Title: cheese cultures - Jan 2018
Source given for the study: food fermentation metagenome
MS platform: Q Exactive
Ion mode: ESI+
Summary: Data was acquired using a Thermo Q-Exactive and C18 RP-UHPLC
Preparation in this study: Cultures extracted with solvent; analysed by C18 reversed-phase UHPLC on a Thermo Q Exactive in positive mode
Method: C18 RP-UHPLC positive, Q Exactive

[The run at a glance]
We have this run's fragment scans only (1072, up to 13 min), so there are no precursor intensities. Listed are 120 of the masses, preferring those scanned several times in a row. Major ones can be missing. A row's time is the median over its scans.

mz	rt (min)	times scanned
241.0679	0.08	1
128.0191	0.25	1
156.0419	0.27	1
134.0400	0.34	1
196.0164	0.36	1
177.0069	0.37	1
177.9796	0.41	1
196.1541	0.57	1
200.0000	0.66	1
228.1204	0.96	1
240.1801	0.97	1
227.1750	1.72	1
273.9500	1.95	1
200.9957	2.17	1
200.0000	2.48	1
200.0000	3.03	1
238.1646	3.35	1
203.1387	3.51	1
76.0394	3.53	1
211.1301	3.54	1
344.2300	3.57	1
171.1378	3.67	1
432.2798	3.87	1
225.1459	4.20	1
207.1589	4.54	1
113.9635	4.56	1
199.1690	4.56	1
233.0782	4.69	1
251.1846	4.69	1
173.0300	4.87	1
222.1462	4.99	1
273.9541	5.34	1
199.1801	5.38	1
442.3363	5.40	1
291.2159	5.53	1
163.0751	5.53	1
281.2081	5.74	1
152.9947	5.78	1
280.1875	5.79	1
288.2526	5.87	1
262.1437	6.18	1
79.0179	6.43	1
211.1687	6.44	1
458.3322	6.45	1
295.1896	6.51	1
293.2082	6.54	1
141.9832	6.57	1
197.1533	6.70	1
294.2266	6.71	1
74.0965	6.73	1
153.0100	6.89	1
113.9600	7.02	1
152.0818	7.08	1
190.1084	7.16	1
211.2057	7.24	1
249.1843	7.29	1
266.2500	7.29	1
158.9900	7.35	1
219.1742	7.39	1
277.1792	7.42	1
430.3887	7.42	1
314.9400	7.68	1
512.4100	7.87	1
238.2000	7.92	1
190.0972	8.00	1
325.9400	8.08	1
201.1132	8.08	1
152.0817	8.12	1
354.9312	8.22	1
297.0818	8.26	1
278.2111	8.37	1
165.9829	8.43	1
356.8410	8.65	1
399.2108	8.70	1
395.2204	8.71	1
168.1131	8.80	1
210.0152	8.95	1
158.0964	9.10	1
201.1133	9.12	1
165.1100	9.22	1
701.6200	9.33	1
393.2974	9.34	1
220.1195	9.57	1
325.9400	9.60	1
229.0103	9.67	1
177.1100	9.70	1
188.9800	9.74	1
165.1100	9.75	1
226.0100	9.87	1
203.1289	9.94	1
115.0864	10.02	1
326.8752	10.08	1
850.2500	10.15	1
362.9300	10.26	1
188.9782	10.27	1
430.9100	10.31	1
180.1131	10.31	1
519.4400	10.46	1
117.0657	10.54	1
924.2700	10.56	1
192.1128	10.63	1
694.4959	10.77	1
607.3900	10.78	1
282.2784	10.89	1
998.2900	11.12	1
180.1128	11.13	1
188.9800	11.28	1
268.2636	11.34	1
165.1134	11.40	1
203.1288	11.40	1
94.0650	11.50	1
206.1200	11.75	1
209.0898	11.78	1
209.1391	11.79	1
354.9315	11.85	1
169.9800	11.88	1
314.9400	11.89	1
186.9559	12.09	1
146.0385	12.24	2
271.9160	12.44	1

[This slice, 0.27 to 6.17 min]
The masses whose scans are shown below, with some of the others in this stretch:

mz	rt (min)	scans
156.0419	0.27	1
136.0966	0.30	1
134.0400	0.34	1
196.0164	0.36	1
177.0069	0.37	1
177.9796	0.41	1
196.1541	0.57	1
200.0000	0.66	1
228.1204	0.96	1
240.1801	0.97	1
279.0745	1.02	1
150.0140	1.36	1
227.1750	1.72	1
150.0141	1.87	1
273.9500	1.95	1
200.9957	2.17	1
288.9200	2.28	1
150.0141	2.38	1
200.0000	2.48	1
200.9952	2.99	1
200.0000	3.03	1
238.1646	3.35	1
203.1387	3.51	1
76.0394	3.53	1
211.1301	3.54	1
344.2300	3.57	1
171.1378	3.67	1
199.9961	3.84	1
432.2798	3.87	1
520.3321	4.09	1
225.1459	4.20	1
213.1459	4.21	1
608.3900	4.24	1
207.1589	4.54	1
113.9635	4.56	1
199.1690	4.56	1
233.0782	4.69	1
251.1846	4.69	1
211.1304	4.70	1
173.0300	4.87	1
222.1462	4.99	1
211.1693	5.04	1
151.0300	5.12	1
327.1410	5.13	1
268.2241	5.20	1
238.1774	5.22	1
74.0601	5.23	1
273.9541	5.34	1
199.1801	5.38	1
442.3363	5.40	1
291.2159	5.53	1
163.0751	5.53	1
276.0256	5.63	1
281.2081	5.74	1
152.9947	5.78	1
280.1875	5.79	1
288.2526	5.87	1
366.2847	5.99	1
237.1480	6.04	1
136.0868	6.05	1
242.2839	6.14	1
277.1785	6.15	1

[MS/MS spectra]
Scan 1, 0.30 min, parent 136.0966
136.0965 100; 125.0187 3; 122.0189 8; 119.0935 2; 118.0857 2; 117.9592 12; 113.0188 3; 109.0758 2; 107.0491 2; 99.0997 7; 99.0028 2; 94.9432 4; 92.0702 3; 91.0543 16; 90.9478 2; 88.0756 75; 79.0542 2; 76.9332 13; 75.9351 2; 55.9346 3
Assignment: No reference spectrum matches. Ranked ion formulas (unconfirmed): C5H14NO3+ 0.37.

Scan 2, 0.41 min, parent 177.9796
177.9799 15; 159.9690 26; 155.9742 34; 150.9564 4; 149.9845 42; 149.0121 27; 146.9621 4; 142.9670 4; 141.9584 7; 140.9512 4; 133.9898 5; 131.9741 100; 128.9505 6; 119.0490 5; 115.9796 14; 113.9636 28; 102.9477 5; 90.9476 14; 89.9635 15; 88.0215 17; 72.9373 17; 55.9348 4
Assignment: Likely inorganic or metal-containing ion.

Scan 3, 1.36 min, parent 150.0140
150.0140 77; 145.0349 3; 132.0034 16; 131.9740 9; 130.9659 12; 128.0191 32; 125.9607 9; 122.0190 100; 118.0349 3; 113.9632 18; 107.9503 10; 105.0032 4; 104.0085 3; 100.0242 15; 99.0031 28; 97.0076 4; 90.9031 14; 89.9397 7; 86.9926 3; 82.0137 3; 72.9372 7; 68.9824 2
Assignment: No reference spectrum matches. No confident formula. Neutral losses: H2O to 132.0034, CO to 122.0190.

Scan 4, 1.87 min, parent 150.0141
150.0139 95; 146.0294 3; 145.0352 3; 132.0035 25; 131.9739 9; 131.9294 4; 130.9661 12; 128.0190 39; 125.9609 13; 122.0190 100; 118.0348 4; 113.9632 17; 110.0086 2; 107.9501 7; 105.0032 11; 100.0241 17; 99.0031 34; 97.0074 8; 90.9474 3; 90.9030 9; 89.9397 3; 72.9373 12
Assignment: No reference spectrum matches. No confident formula. Neutral losses: H2O to 132.0035, CO to 122.0190.

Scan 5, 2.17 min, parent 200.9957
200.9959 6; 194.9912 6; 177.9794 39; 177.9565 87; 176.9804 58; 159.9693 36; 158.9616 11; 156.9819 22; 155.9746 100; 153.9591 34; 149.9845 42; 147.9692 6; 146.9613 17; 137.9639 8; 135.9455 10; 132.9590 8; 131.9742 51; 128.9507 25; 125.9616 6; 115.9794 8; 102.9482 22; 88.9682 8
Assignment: Likely inorganic or metal-containing ion.

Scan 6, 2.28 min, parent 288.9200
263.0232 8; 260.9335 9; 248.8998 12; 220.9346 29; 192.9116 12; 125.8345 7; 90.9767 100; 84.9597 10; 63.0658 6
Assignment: Likely inorganic or metal-containing ion.

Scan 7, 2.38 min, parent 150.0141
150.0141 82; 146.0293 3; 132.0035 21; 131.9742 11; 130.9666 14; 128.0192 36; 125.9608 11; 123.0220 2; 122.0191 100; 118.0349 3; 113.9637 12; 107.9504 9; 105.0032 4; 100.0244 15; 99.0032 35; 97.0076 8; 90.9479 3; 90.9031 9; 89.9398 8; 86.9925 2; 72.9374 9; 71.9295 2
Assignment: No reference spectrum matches. No confident formula. Neutral losses: H2O to 132.0035, CO to 122.0191.

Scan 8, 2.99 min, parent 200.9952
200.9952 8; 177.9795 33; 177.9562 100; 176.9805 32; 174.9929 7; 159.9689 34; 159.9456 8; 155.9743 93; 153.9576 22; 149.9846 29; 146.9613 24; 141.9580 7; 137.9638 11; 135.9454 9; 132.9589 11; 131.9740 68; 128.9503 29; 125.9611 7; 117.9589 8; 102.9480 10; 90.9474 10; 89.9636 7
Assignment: Likely inorganic or metal-containing ion.

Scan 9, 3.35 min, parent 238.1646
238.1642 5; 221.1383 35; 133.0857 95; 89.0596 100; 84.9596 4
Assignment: The ion is C10H24NO5+. Likely class: Organooxygen compounds.
Assigned peaks:
- m/z 238.1642 C10H24NO5+ precursor
- m/z 221.1383 C10H21O5+
- m/z 133.0857 C6H13O3+
- m/z 89.0596 C4H9O2+

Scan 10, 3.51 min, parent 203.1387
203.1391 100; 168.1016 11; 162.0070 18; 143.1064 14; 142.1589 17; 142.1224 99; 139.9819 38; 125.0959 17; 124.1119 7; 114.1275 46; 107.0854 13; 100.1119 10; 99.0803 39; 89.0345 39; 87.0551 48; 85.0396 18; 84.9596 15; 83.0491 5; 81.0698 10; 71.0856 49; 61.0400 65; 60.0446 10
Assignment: Tentative composition C9H19N2O3+.
Assigned peaks:
- m/z 203.1391 C9H19N2O3+ precursor
- m/z 168.1016 C9H14NO2+
- m/z 143.1064 C8H15O2+
- m/z 142.1224 C8H16NO+
- m/z 125.0959 C8H13O+
- m/z 124.1119 C8H14N+
- m/z 114.1275 C7H16N+
- m/z 107.0854 C8H11+
- m/z 100.1119 C6H14N+
- m/z 99.0803 C6H11O+
- m/z 89.0345 C2H5N2O2+
- m/z 87.0551 C3H7N2O+
- m/z 85.0396 C3H5N2O+
- m/z 83.0491 C5H7O+
- m/z 81.0698 C6H9+
- m/z 71.0856 C5H11+
- m/z 60.0446 C2H6NO+

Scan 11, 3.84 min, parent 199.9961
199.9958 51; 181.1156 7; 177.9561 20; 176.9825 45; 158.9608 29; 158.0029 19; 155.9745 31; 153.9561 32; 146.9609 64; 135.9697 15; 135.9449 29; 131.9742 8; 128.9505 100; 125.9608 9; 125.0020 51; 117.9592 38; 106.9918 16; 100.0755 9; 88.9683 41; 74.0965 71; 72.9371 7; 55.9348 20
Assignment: Likely inorganic or metal-containing ion.

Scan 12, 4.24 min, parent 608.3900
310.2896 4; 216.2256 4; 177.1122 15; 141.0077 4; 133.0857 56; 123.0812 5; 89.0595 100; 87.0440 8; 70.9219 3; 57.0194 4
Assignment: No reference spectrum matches. No confident formula.

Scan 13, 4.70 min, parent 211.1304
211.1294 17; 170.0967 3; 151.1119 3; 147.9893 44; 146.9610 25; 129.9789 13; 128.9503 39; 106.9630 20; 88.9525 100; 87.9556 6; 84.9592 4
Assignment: Likely inorganic or metal-containing ion.

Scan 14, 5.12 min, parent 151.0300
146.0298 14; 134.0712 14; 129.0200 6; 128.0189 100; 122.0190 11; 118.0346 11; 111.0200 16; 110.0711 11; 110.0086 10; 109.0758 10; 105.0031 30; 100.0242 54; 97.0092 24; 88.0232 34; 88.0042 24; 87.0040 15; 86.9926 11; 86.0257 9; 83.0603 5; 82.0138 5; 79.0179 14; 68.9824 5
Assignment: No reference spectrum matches. No confident formula.

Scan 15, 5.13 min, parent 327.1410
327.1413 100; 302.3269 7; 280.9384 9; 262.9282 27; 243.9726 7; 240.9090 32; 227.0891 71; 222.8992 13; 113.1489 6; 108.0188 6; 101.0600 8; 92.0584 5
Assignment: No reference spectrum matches. No confident formula.

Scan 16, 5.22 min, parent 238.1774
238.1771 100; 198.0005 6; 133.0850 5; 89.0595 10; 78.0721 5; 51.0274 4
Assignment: The ion is C12H25NNaO2+. This ion alone may not settle the call.

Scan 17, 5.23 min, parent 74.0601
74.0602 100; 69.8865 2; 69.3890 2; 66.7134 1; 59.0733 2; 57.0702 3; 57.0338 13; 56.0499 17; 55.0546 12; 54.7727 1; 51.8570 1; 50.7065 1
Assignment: C3H8NO+; most likely C3H7NO as [M+H]+. No structure assigned.
Structure candidates for C3H7NO [M+H]+, most likely first:
- Aminoacetone, CC(=O)CN, p=0.24
- Propanamide, CCC(N)=O, p=0.04
- 3-Aminopropanal, NCCC=O, p=0.03
- not listed, p=0.69
Assigned peaks:
- m/z 74.0602 C3H8NO+ precursor
- m/z 57.0338 C3H5O+
- m/z 56.0499 C3H6N+

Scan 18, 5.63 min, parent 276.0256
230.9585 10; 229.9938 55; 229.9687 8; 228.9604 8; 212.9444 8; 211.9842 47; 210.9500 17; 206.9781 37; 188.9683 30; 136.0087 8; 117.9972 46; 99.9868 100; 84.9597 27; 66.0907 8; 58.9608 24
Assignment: Likely inorganic or metal-containing ion.

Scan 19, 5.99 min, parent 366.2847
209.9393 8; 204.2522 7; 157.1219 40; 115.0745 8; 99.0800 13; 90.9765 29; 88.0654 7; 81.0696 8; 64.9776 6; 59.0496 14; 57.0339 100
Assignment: C18H40NO6+; most likely C18H36O6 as [M+NH4]+. No structure assigned.
Structure candidates for C18H36O6 [M+NH4]+, most likely first:
- C=CCOCC(C)OCC(C)OCC(C)OCC(C)OCC(C)O, p=0.38
- C=CCOC(C)COC(C)COC(C)COC(C)COC(C)CO, p=0.17
- CC1COC(C)COC(C)COC(C)COC(C)COC(C)CO1, p=0.16
- not listed, p=0.29
Assigned peaks:
- m/z 157.1219 C9H17O2+
- m/z 115.0745 C6H11O2+
- m/z 99.0800 C6H11O+
- m/z 81.0696 C6H9+
- m/z 59.0496 C3H7O+
- m/z 57.0339 C3H5O+

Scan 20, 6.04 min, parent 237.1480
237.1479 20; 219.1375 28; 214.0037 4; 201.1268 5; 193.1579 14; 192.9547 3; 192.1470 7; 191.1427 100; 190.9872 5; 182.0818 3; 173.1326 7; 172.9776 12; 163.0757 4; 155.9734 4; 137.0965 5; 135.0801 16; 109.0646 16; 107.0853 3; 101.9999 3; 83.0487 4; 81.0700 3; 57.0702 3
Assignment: The ion is C14H21O3+.
Assigned peaks:
- m/z 237.1479 C14H21O3+ precursor
- m/z 219.1375 C14H19O2+
- m/z 201.1268 C14H17O+
- m/z 193.1579 C13H21O+
- m/z 191.1427 C13H19O+
- m/z 173.1326 C13H17+
- m/z 137.0965 C9H13O+
- m/z 135.0801 C9H11O+
- m/z 109.0646 C7H9O+
- m/z 83.0487 C5H7O+

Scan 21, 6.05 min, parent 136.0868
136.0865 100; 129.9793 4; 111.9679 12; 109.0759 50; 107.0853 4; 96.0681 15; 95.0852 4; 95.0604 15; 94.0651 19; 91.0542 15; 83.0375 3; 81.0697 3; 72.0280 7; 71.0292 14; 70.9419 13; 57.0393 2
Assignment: The ion is C7H10N3+.
Assigned peaks:
- m/z 136.0865 C7H10N3+ precursor
- m/z 109.0759 C6H9N2+
- m/z 95.0604 C5H7N2+
- m/z 94.0651 C6H8N+
- m/z 81.0697 C6H9+

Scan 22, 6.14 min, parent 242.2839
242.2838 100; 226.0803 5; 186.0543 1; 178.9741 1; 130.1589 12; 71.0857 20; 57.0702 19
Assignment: The ion is C16H36N+. Likely class: Organonitrogen compounds.
Assigned peaks:
- m/z 242.2838 C16H36N+ precursor
- m/z 130.1589 C8H20N+
- m/z 71.0857 C5H11+
- m/z 57.0702 C4H9+

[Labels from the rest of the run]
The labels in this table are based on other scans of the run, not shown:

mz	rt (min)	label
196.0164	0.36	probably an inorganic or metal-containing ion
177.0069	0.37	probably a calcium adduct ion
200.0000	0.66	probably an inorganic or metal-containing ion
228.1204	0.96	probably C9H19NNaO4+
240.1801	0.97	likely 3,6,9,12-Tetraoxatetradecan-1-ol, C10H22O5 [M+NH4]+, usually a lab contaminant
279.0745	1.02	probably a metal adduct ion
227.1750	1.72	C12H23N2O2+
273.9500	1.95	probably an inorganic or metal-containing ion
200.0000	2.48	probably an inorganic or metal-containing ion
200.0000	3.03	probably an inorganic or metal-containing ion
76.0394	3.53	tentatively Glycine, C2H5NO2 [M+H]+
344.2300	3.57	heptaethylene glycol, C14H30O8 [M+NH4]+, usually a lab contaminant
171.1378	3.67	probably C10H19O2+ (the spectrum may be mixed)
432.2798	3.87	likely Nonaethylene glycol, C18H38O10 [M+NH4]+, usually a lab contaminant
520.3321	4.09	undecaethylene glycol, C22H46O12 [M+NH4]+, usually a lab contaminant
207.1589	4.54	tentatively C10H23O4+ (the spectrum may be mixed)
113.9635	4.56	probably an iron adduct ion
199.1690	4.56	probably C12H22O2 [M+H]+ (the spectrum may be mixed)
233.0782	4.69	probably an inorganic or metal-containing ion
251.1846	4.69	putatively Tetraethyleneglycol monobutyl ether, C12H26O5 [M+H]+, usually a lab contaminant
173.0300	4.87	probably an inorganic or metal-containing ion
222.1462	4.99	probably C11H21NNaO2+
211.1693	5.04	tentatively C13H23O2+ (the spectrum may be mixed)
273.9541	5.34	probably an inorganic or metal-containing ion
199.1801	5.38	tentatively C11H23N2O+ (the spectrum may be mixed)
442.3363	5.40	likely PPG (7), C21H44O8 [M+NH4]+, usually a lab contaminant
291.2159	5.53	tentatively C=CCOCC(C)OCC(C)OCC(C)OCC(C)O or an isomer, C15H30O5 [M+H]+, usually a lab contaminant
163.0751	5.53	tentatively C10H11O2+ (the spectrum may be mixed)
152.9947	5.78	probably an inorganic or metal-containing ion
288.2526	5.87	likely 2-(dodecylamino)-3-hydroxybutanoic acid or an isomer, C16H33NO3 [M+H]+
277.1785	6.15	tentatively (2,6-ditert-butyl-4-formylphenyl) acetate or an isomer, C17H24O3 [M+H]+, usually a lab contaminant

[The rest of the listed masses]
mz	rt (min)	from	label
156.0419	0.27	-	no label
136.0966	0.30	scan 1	no label
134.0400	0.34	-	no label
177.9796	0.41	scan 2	probably an inorganic or metal-containing ion
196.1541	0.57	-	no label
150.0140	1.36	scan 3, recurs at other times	no label (perhaps background, or a peak's tail)
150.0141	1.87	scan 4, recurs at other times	no label (perhaps background, or a peak's tail)
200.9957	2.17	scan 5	probably an inorganic or metal-containing ion
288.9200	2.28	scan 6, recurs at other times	probably an inorganic or metal-containing ion (perhaps background, or a peak's tail)
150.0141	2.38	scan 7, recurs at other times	no label (perhaps background, or a peak's tail)
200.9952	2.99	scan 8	probably an inorganic or metal-containing ion
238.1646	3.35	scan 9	C10H24NO5+
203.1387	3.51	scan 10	tentatively C9H19N2O3+
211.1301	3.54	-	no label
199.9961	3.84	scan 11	probably an inorganic or metal-containing ion
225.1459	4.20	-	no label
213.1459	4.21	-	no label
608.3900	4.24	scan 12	no label
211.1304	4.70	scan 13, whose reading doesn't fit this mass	no label
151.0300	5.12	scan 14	no label
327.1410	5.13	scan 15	no label
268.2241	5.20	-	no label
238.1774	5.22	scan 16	probably C12H25NNaO2+
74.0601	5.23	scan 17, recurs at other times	probably C3H7NO [M+H]+ (perhaps background, or a peak's tail)
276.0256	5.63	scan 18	probably an inorganic or metal-containing ion
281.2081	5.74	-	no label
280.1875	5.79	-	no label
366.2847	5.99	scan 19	probably C18H36O6 [M+NH4]+
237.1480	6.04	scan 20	C14H21O3+
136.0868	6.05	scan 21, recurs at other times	C7H10N3+ (perhaps background, or a peak's tail)
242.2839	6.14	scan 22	C16H36N+